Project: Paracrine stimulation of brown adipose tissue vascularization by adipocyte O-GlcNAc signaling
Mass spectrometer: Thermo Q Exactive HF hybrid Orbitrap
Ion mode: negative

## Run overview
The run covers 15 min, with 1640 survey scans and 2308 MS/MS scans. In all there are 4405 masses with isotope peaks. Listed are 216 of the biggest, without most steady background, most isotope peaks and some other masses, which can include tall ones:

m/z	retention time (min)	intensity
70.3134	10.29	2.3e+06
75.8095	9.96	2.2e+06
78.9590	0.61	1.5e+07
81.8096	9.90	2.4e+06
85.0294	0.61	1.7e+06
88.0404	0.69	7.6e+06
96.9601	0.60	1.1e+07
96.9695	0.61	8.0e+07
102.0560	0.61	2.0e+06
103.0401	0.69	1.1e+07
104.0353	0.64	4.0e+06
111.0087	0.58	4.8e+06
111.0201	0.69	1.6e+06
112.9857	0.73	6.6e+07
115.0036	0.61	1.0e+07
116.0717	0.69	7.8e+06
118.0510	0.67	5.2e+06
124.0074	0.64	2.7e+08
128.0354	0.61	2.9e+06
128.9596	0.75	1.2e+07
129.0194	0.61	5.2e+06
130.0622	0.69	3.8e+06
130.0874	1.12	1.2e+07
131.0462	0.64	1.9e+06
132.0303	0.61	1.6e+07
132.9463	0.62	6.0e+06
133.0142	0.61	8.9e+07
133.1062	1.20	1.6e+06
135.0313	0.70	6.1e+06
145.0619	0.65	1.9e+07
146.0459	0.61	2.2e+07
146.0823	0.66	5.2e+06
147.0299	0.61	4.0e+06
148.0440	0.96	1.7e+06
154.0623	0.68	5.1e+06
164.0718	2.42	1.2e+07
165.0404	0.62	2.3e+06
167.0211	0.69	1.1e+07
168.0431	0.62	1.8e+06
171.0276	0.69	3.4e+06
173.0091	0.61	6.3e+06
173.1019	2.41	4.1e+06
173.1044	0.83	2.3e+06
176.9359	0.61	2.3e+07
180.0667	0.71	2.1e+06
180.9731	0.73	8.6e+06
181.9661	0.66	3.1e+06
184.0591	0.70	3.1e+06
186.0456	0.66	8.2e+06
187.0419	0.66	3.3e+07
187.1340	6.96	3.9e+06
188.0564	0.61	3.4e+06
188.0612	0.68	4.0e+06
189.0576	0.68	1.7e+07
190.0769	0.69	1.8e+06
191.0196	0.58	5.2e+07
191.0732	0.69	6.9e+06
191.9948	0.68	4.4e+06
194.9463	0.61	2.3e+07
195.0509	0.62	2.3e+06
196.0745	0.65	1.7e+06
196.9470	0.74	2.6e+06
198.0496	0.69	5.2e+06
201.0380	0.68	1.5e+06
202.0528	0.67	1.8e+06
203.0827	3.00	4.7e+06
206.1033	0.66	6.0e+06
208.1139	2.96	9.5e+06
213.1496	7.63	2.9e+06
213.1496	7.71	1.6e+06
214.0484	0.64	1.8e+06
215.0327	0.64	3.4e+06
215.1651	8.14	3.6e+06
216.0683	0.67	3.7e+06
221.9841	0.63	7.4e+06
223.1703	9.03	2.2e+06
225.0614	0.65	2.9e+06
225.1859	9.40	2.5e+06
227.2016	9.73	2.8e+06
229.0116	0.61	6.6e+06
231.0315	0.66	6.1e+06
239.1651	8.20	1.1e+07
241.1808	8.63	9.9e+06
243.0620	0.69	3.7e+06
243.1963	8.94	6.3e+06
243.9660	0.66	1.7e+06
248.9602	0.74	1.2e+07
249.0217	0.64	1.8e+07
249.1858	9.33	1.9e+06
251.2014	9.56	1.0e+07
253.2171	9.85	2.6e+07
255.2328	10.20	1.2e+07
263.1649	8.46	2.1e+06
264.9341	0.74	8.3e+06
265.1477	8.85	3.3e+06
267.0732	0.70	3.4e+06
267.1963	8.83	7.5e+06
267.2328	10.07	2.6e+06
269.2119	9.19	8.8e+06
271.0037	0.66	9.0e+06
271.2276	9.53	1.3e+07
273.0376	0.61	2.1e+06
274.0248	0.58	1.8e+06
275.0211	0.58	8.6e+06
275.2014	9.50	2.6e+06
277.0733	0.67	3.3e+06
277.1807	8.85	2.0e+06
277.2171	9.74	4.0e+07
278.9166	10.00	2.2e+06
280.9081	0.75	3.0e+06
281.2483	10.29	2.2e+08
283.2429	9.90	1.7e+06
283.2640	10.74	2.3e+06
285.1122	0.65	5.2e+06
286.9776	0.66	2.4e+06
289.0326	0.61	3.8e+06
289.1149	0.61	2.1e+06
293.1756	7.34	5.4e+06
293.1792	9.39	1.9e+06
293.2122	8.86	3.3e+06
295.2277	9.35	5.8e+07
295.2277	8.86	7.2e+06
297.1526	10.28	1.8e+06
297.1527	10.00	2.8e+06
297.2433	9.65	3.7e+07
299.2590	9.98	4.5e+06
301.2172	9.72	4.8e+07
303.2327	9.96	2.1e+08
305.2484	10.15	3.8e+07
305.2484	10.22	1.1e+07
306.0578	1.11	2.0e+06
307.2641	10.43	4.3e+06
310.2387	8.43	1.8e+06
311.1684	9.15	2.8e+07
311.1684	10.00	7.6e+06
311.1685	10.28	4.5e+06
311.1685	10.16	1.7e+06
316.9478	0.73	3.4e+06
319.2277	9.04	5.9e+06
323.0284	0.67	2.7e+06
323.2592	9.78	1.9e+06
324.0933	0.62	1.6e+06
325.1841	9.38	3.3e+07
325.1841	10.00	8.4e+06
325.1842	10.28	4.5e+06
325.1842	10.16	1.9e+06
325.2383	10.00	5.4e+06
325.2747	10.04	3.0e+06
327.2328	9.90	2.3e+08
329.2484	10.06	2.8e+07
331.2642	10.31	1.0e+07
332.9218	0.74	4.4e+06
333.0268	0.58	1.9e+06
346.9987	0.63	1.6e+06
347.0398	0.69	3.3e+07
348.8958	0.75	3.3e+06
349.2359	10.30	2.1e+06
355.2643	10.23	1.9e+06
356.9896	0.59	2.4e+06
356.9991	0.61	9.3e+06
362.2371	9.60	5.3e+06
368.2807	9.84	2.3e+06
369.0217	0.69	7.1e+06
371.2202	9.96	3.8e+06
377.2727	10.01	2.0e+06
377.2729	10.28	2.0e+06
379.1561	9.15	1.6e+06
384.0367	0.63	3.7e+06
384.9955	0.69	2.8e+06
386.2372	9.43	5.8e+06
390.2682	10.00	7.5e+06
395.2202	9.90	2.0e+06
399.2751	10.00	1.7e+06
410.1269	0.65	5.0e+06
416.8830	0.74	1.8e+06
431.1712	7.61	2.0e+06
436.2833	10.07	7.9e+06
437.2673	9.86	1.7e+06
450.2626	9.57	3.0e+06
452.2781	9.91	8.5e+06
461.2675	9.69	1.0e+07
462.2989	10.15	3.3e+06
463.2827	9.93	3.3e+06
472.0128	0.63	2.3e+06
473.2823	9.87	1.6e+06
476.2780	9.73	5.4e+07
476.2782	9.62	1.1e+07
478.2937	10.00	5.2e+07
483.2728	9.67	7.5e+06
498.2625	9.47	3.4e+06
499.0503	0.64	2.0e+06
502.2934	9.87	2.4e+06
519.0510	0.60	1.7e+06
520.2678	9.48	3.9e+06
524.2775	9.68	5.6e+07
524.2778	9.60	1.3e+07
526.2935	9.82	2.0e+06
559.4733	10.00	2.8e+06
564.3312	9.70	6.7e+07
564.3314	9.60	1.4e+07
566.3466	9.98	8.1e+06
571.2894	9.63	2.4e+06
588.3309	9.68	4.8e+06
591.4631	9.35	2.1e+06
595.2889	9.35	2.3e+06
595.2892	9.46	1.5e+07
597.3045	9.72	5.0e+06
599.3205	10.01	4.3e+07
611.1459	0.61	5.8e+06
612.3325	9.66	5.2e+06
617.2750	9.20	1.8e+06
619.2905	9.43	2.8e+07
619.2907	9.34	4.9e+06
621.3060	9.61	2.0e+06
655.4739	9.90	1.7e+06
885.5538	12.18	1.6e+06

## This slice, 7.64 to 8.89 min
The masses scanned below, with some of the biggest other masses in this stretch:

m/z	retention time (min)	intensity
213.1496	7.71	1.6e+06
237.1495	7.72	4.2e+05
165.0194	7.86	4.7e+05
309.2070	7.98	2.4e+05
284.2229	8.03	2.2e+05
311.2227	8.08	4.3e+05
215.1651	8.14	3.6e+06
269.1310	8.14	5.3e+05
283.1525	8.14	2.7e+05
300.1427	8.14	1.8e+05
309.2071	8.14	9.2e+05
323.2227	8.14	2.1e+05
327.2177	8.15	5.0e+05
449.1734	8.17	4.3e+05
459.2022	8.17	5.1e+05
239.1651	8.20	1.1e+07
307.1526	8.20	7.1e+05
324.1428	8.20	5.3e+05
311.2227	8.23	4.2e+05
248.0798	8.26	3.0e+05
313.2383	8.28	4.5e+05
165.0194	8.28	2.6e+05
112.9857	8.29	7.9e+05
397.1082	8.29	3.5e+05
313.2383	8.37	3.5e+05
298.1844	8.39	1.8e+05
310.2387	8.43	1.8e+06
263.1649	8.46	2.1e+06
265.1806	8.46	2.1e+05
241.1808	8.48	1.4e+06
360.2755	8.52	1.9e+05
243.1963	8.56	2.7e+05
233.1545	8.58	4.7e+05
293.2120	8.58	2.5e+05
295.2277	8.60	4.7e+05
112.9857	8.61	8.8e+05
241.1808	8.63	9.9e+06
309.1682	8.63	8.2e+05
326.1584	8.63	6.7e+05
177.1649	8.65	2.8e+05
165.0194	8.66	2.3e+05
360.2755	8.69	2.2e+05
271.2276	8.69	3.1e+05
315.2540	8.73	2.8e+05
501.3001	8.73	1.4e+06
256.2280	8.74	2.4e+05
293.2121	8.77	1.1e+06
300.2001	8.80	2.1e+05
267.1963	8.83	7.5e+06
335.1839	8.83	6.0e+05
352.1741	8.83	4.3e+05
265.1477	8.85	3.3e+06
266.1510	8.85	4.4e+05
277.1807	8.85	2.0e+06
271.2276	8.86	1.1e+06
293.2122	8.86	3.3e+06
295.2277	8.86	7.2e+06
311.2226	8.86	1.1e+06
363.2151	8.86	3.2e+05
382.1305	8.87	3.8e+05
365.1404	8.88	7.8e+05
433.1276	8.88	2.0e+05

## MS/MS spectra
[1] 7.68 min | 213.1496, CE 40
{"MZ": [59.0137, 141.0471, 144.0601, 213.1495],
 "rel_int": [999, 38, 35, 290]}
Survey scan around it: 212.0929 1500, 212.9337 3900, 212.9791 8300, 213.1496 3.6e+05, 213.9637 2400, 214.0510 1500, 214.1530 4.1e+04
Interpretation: The ion is C12H21O3-.
Peaks:
- 213.1495 C12H21O3- precursor
- 59.0137 C2H3O2- (loss of C10H18O)

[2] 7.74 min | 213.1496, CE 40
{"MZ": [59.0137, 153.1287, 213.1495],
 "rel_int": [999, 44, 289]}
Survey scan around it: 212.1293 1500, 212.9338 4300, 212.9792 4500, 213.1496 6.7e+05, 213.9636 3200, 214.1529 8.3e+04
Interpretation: The ion is C12H21O3-.
Peaks:
- 213.1495 C12H21O3- precursor
- 153.1287 C10H17O- (loss of C2H4O2)
- 59.0137 C2H3O2- (loss of C10H18O)

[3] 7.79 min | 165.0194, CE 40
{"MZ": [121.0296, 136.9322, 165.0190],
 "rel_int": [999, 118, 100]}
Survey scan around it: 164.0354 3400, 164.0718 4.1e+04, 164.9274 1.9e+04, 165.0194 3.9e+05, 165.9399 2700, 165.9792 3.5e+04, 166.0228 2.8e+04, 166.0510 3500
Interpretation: C8H5O4-; most likely C8H6O4 as [M-H]-. No structure assigned.
Peaks:
- 165.0190 C8H5O4- precursor
- 121.0296 C7H5O2- (loss of CO2)
Candidates for C8H6O4 [M-H]-, with the chance of each:
- Terephthalic acid, O=C(O)c1ccc(C(=O)O)cc1, p=47%
- other, p=53%

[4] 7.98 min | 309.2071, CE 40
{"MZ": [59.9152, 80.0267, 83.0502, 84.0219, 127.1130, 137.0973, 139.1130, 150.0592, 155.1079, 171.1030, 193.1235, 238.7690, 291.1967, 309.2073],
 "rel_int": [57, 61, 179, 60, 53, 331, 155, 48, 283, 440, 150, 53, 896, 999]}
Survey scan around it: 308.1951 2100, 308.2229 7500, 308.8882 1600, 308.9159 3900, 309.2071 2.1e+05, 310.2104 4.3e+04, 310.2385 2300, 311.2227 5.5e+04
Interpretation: The ion is C18H29O4-.
Peaks:
- 309.2073 C18H29O4- precursor
- 291.1967 C18H27O3- (loss of H2O)
- 193.1235 C12H17O2- (loss of C6H12O2)
- 171.1030 C9H15O3- (loss of C9H14O)
- 155.1079 C9H15O2- (loss of C9H14O2)
- 139.1130 C9H15O- (loss of C9H14O3)
- 137.0973 C9H13O- (loss of C9H16O3)
- 127.1130 C8H15O- (loss of C10H14O3)
- 83.0502 C5H7O-

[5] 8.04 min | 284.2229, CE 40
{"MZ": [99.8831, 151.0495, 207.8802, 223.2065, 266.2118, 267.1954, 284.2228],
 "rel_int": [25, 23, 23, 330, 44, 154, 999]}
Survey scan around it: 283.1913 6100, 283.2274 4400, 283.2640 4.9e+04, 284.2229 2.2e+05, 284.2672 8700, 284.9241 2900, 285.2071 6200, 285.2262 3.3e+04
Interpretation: C16H30NO3-; most likely C16H31NO3 as [M-H]-. No structure assigned. Likely class: Fatty Acyls.
Peaks:
- 284.2228 C16H30NO3- precursor
- 267.1954 C16H27O3- (loss of NH3)
- 266.2118 C16H28NO2- (loss of H2O)
- 223.2065 C15H27O- (loss of CH3NO2)
Candidates for C16H31NO3 [M-H]-, with the chance of each:
- 16-amino-16-oxohexadecanoic acid, NC(=O)CCCCCCCCCCCCCCC(=O)O (in silico), p=16%
- other, p=84%

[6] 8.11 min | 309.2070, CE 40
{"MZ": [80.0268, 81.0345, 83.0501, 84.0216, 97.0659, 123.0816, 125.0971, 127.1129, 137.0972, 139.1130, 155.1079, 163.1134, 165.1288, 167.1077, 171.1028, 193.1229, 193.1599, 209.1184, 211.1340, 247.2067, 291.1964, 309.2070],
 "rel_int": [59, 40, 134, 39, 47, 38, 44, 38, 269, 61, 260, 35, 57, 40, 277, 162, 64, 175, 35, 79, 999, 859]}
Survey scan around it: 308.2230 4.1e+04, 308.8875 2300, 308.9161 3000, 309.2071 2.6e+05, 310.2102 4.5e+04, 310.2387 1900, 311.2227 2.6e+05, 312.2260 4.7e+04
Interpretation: The ion is C18H29O4-.
Peaks:
- 309.2070 C18H29O4- precursor
- 291.1964 C18H27O3- (loss of H2O)
- 247.2067 C17H27O- (loss of CH2O3)
- 209.1184 C12H17O3- (loss of C6H12O)
- 193.1599 C13H21O- (loss of C5H8O3)
- 193.1229 C12H17O2- (loss of C6H12O2)
- 171.1028 C9H15O3- (loss of C9H14O)
- 167.1077 C10H15O2- (loss of C8H14O2)
- 165.1288 C11H17O- (loss of C7H12O3)
- 155.1079 C9H15O2- (loss of C9H14O2)
- 139.1130 C9H15O- (loss of C9H14O3)
- 137.0972 C9H13O- (loss of C9H16O3)
- 125.0971 C8H13O- (loss of C10H16O3)
- 97.0659 C6H9O-
- 83.0501 C5H7O-
- 81.0345 C5H5O-

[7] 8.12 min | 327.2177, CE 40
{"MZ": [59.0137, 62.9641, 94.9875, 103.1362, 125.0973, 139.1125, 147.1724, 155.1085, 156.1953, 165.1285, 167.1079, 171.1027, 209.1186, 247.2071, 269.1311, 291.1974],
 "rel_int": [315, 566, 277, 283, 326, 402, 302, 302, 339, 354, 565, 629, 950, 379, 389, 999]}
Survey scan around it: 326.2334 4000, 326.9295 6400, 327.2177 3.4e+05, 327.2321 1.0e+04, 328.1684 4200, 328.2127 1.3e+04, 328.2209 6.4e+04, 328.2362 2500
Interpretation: The ion is C18H31O5-. Likely class: Fatty Acyls.
Peaks:
- 291.1974 C18H27O3- (loss of 2 H2O)
- 247.2071 C17H27O- (loss of CH4O4)
- 209.1186 C12H17O3- (loss of C6H14O2)
- 171.1027 C9H15O3- (loss of C9H16O2)
- 167.1079 C10H15O2- (loss of C8H16O3)
- 165.1285 C11H17O- (loss of C7H14O4)
- 155.1085 C9H15O2- (loss of C9H16O3)
- 139.1125 C9H15O- (loss of C9H16O4)
- 125.0973 C8H13O-
- 59.0137 C2H3O2-

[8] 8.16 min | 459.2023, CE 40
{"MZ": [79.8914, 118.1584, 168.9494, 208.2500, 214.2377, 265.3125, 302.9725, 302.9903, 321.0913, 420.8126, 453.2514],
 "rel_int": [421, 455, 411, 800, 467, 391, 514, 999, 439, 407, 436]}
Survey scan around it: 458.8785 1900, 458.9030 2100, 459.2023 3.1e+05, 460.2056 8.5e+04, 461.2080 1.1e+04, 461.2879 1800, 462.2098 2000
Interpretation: Tentative composition C25H31O8-. Much of the strong signal is not assigned to this ion.

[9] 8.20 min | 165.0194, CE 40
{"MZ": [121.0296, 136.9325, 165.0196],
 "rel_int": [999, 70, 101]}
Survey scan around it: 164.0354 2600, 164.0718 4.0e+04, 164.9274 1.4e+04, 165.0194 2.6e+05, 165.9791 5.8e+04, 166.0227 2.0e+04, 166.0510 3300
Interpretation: C8H5O4-; most likely C8H6O4 as [M-H]-. No structure assigned.
Peaks:
- 165.0196 C8H5O4- precursor
- 121.0296 C7H5O2- (loss of CO2)
Candidates for C8H6O4 [M-H]-, with the chance of each:
- Terephthalic acid, O=C(O)c1ccc(C(=O)O)cc1, p=34%
- other, p=66%

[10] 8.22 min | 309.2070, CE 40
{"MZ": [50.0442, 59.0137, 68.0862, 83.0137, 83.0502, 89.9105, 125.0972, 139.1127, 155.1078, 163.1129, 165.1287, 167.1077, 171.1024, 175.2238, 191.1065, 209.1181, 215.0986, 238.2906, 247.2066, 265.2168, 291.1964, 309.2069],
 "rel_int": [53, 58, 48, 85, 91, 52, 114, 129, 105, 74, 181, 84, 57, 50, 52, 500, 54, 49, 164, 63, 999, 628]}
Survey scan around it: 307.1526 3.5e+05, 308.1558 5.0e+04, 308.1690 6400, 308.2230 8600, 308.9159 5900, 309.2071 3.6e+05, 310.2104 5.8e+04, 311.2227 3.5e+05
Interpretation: C18H29O4-; most likely C18H30O4 as [M-H]-. No structure assigned. Likely class: Fatty Acyls.
Peaks:
- 309.2069 C18H29O4- precursor
- 291.1964 C18H27O3- (loss of H2O)
- 265.2168 C17H29O2- (loss of CO2)
- 247.2066 C17H27O- (loss of CH2O3)
- 209.1181 C12H17O3- (loss of C6H12O)
- 171.1024 C9H15O3- (loss of C9H14O)
- 167.1077 C10H15O2- (loss of C8H14O2)
- 165.1287 C11H17O- (loss of C7H12O3)
- 163.1129 C11H15O- (loss of C7H14O3)
- 155.1078 C9H15O2- (loss of C9H14O2)
- 139.1127 C9H15O- (loss of C9H14O3)
- 125.0972 C8H13O- (loss of C10H16O3)
- 83.0502 C5H7O-
- 83.0137 C4H3O2-
- 59.0137 C2H3O2-

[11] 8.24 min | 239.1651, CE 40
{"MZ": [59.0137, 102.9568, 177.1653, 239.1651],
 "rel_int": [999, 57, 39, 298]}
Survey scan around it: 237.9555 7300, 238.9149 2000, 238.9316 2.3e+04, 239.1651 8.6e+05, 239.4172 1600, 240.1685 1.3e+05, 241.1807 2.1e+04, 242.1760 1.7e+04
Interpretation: The ion is C14H23O3-.
Peaks:
- 239.1651 C14H23O3- precursor
- 59.0137 C2H3O2- (loss of C12H20O)

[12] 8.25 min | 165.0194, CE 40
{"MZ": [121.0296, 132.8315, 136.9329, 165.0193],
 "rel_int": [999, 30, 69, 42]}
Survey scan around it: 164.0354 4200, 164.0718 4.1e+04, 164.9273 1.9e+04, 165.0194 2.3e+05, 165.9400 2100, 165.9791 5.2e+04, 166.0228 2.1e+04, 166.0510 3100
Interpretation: C8H5O4-; most likely C8H6O4 as [M-H]-. No structure assigned.
Peaks:
- 165.0193 C8H5O4- precursor
- 121.0296 C7H5O2- (loss of CO2)
Candidates for C8H6O4 [M-H]-, with the chance of each:
- Terephthalic acid, O=C(O)c1ccc(C(=O)O)cc1, p=34%
- other, p=66%

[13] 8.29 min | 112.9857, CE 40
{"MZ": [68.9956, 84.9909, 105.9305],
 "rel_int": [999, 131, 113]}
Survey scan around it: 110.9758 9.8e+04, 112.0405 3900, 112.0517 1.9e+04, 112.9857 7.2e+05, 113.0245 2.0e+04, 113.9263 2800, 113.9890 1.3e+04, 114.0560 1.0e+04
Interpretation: C2F3O2-; most likely C2HF3O2 as [M-H]-. No structure assigned. Likely class: Carboxylic acids and derivatives.
Peaks:
- 84.9909 CF3O- (loss of CO)
- 68.9956 CF3- (loss of CO2)
Candidates for C2HF3O2 [M-H]-, with the chance of each:
- Trifluoroacetic acid, O=C(O)C(F)(F)F, p=45%
- 2,2-difluoro-2-hydroxyacetyl fluoride, O=C(F)C(O)(F)F, p=18%
- difluoromethyl carbonofluoridate, O=C(F)OC(F)F, p=4%
- other, p=33%

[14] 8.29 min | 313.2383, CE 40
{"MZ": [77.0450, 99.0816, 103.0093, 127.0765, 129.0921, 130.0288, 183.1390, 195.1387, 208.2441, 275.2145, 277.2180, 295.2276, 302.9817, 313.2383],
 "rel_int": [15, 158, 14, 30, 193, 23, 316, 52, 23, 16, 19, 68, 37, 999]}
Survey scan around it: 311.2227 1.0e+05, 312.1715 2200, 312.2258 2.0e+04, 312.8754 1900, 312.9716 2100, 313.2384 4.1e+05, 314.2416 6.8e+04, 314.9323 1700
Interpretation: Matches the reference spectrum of FA 18:1;O2: C18H34O4, ion [M-H]-. (fatty acid).
Peaks:
- 313.2383 C18H33O4- precursor
- 295.2276 C18H31O3- (loss of H2O)
- 277.2180 C18H29O2- (loss of 2 H2O)
- 195.1387 C12H19O2- (loss of C6H14O2)
- 183.1390 C11H19O2- (loss of C7H14O2)
- 129.0921 C7H13O2- (loss of C11H20O2)
- 127.0765 C7H11O2- (loss of C11H22O2)
- 99.0816 C6H11O-

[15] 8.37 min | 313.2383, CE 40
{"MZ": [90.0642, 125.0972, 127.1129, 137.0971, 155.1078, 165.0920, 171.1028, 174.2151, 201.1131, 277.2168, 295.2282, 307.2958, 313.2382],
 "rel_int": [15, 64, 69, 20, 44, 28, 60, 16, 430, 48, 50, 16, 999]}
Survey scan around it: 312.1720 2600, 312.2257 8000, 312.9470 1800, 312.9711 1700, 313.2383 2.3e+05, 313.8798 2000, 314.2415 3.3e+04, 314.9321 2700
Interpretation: [M-H]- of FA 18:1;O2, C18H34O4; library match, given at the level the spectrum supports. (fatty acid).
Peaks:
- 313.2382 C18H33O4- precursor
- 295.2282 C18H31O3- (loss of H2O)
- 277.2168 C18H29O2- (loss of 2 H2O)
- 201.1131 C10H17O4- (loss of C8H16)
- 171.1028 C9H15O3- (loss of C9H18O)
- 165.0920 C10H13O2-
- 155.1078 C9H15O2- (loss of C9H18O2)
- 127.1129 C8H15O- (loss of C10H18O3)
- 125.0972 C8H13O- (loss of C10H20O3)

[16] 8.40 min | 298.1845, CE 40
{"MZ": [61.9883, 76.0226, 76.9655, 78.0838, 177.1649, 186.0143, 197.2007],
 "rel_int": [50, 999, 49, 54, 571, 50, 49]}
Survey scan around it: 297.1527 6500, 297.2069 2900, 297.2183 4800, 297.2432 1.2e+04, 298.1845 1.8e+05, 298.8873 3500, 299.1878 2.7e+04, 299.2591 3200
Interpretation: Ranked ion formulas (unconfirmed): C16H28NO2S-, score 0.81. The first would be C16H29NO2S as [M-H]-. If C16H28NO2S-: fragment formulas: 177.1649 C13H21-, 76.0226 C2H6NS-. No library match.

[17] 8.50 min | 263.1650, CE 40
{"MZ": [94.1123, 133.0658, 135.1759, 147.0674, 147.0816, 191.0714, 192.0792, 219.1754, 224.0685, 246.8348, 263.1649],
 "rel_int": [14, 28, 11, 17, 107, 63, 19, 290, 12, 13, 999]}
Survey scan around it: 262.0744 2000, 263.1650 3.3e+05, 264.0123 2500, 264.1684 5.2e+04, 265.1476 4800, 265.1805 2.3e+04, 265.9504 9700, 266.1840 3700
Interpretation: C16H23O3-; most likely C16H24O3 as [M-H]-. No structure assigned. Likely class: Benzene and substituted derivatives.
Peaks:
- 263.1649 C16H23O3- precursor
- 219.1754 C15H23O- (loss of CO2)
- 191.0714 C11H11O3- (loss of C5H12)
- 147.0816 C10H11O- (loss of C6H12O2)
- 133.0658 C9H9O- (loss of C7H14O2)
Candidates for C16H24O3 [M-H]-, with the chance of each:
- Cc1cc(C(C)(C)CC(C)(C)C)cc(C(=O)O)c1O, p=13%
- other, p=87%

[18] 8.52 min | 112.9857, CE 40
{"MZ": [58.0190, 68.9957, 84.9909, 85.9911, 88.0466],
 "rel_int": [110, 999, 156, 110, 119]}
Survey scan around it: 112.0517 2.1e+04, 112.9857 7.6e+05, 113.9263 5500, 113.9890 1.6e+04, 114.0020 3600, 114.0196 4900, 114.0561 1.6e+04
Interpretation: C2F3O2-; most likely C2HF3O2 as [M-H]-. No structure assigned. Likely class: Carboxylic acids and derivatives.
Peaks:
- 84.9909 CF3O- (loss of CO)
- 68.9957 CF3- (loss of CO2)
Candidates for C2HF3O2 [M-H]-, with the chance of each:
- Trifluoroacetic acid, O=C(O)C(F)(F)F, p=41%
- 2,2-difluoro-2-hydroxyacetyl fluoride, O=C(F)C(O)(F)F, p=20%
- other, p=39%

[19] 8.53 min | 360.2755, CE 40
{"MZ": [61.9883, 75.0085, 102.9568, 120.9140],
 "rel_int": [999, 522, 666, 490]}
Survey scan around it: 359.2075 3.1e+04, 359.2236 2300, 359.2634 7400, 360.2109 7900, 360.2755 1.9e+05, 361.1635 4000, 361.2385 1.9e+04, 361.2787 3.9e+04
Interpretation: The ion is C19H38NO5-.
Peaks:
- 75.0085 C2H3O3-

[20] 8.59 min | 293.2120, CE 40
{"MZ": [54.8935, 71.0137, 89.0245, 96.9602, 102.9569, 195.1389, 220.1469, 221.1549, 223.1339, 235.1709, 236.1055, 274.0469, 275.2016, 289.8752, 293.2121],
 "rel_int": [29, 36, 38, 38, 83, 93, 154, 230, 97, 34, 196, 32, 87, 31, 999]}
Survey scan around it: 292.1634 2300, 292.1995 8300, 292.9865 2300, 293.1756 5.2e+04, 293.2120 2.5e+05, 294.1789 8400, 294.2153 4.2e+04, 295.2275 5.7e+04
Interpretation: C18H29O3-; most likely C18H30O3 as [M-H]-. No structure assigned.
Peaks:
- 293.2121 C18H29O3- precursor
- 275.2016 C18H27O2- (loss of H2O)
- 235.1709 C15H23O2- (loss of C3H6O)
- 223.1339 C13H19O3- (loss of C5H10)
- 221.1549 C14H21O2- (loss of C4H8O)
- 220.1469 C14H20O2-•
- 195.1389 C12H19O2- (loss of C6H10O)
- 89.0245 C3H5O3-
- 71.0137 C3H3O2-

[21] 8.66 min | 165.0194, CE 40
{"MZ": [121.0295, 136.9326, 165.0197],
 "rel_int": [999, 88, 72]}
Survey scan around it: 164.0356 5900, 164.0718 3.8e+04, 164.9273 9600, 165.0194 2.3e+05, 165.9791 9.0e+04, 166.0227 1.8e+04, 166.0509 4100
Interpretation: C8H5O4-; most likely C8H6O4 as [M-H]-. No structure assigned.
Peaks:
- 165.0197 C8H5O4- precursor
- 121.0295 C7H5O2- (loss of CO2)
Candidates for C8H6O4 [M-H]-, with the chance of each:
- Terephthalic acid, O=C(O)c1ccc(C(=O)O)cc1, p=47%
- other, p=53%

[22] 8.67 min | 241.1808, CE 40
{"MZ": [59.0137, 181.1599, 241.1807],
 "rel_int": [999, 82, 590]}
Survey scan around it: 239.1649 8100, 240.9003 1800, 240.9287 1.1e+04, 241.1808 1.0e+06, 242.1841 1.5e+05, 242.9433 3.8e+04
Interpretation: C14H25O3-; most likely C14H26O3 as [M-H]-. No structure assigned.
Peaks:
- 241.1807 C14H25O3- precursor
- 181.1599 C12H21O- (loss of C2H4O2)
- 59.0137 C2H3O2- (loss of C12H22O)

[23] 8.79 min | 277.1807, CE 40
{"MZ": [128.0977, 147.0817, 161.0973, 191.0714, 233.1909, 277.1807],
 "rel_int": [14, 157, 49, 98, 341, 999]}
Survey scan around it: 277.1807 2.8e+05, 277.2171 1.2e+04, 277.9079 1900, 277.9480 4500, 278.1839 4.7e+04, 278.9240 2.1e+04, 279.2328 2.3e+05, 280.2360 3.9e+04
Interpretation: C17H25O3-; most likely C17H26O3 as [M-H]-. No structure assigned. Likely class: Benzene and substituted derivatives.
Peaks:
- 277.1807 C17H25O3- precursor
- 233.1909 C16H25O- (loss of CO2)
- 191.0714 C11H11O3- (loss of C6H14)
- 161.0973 C11H13O- (loss of C6H12O2)
- 147.0817 C10H11O- (loss of C7H14O2)

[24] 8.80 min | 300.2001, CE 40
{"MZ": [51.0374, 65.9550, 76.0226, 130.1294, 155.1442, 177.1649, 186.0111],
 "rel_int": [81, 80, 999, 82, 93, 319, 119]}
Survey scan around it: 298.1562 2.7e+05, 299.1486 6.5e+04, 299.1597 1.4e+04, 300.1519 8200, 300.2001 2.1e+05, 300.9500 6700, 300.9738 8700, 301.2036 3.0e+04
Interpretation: Ranked ion formulas (unconfirmed): C16H30NO2S-, score 0.27. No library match.

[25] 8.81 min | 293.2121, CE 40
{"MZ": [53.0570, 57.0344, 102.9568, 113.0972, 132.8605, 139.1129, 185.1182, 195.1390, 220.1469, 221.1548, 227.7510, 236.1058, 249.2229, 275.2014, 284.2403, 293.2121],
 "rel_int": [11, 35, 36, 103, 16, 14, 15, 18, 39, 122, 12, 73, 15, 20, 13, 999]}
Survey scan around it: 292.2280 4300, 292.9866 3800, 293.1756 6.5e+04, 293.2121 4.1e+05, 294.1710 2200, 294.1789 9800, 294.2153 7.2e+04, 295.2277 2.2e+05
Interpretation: C18H29O3-; most likely C18H30O3 as [M-H]-. No structure assigned.
Peaks:
- 293.2121 C18H29O3- precursor
- 275.2014 C18H27O2- (loss of H2O)
- 249.2229 C17H29O- (loss of CO2)
- 221.1548 C14H21O2- (loss of C4H8O)
- 220.1469 C14H20O2-•
- 195.1390 C12H19O2- (loss of C6H10O)
- 185.1182 C10H17O3- (loss of C8H12)
- 139.1129 C9H15O- (loss of C9H14O2)
- 113.0972 C7H13O- (loss of C11H16O2)
- 57.0344 C3H5O-

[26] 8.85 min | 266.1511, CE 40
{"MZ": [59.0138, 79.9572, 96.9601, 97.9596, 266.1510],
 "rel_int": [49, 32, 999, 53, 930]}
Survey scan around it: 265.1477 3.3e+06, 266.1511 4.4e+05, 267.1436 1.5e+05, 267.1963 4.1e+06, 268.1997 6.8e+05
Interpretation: Likely Dodecyl sulfate, CCCCCCCCCCCCOS(=O)(=O)O or a close isomer (C12H26O4S, [M-H]-). Likely class: Organic sulfuric acids and derivatives. What was isolated is the M+1 isotope of that ion.

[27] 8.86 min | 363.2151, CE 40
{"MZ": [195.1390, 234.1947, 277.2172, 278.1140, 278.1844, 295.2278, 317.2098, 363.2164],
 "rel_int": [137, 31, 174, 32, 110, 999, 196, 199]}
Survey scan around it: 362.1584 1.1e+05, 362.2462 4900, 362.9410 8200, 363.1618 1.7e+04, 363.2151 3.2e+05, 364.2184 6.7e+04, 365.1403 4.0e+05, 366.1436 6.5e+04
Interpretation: Tentative composition C19H32NaO5-. Likely class: Fatty Acyls. Another ion of the same compound would help confirm this.
Peaks:
- 363.2164 C19H32NaO5- precursor
- 317.2098 C18H30NaO3- (loss of CH2O2)
- 295.2278 C18H31O3- (loss of CHNaO2)
- 277.2172 C18H29O2- (loss of CH3NaO3)
- 195.1390 C12H19O2- (loss of C7H13NaO3)

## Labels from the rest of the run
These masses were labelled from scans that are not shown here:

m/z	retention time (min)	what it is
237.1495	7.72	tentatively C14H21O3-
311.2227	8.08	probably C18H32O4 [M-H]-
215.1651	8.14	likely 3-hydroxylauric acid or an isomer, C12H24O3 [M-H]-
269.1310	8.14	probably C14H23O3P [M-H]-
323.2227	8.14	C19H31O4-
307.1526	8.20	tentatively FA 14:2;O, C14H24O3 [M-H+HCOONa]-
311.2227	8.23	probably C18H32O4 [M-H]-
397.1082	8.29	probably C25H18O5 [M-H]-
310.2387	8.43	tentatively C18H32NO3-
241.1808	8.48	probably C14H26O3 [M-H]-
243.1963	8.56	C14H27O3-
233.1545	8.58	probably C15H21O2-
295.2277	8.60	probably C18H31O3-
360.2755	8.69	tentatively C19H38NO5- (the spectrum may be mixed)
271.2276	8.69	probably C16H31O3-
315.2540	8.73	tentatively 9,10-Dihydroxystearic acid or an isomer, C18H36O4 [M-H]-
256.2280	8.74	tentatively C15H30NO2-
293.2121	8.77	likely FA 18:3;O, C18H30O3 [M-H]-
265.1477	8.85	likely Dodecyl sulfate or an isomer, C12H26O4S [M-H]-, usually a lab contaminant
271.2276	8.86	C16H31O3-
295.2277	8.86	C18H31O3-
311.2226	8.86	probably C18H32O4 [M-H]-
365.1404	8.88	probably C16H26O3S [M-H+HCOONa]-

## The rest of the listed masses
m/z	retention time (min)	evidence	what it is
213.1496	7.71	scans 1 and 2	C12H21O3-
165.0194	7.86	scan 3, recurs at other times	probably C8H6O4 [M-H]- (perhaps background, or a peak's tail)
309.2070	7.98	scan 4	C18H29O4-
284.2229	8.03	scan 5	probably C16H31NO3 [M-H]-
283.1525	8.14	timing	probably [M-H+HCOONa]- of the molecule that gives 215.1651 (likely 3-hydroxylauric acid or an isomer)
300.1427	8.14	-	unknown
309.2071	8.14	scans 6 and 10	probably C18H30O4 [M-H]-
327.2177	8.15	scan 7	C18H31O5-
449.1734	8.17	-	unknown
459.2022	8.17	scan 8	tentatively C25H31O8- (the spectrum may be mixed)
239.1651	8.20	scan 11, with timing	probably [M-H]- of the molecule that gives 307.1526 (tentatively FA 14:2;O)
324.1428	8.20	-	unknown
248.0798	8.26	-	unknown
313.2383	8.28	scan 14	putatively FA 18:1;O2, C18H34O4 [M-H]-
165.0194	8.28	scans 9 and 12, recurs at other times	probably C8H6O4 [M-H]- (perhaps background, or a peak's tail)
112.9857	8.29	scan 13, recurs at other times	probably C2HF3O2 [M-H]- (perhaps background, or a peak's tail)
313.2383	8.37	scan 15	putatively FA 18:1;O2, C18H34O4 [M-H]-
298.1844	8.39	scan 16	unknown
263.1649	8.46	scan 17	probably C16H24O3 [M-H]-
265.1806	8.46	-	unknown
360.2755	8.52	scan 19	C19H38NO5-
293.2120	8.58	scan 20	probably C18H30O3 [M-H]-
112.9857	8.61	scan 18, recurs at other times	probably C2HF3O2 [M-H]- (perhaps background, or a peak's tail)
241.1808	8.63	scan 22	probably C14H26O3 [M-H]-
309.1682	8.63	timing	probably [M-H+HCOONa]- of the molecule that gives 241.1808 (C14H26O3)
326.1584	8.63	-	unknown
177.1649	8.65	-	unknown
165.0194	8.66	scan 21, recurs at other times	probably C8H6O4 [M-H]- (perhaps background, or a peak's tail)
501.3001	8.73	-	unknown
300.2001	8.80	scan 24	unknown
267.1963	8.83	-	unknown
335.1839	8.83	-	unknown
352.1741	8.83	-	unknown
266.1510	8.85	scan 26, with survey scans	probably an isotope peak of 265.1477
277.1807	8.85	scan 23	probably C17H26O3 [M-H]-
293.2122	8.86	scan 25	probably C18H30O3 [M-H]-
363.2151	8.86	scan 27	tentatively C19H32NaO5-
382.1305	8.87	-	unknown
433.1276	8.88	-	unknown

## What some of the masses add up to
- At 8.14 min, 2 masses probably come from one molecule, likely 3-hydroxylauric acid or an isomer (C12H24O3): 215.1651 [M-H]- and 283.1525 [M-H+HCOONa]-.
- At 8.20 min, 2 masses probably come from one molecule, tentatively FA 14:2;O (C14H24O3): 307.1526 [M-H+HCOONa]- and 239.1651 [M-H]-.
- At 8.63 min, 2 masses probably come from one molecule, C14H26O3: 241.1808 [M-H]- and 309.1682 [M-H+HCOONa]-.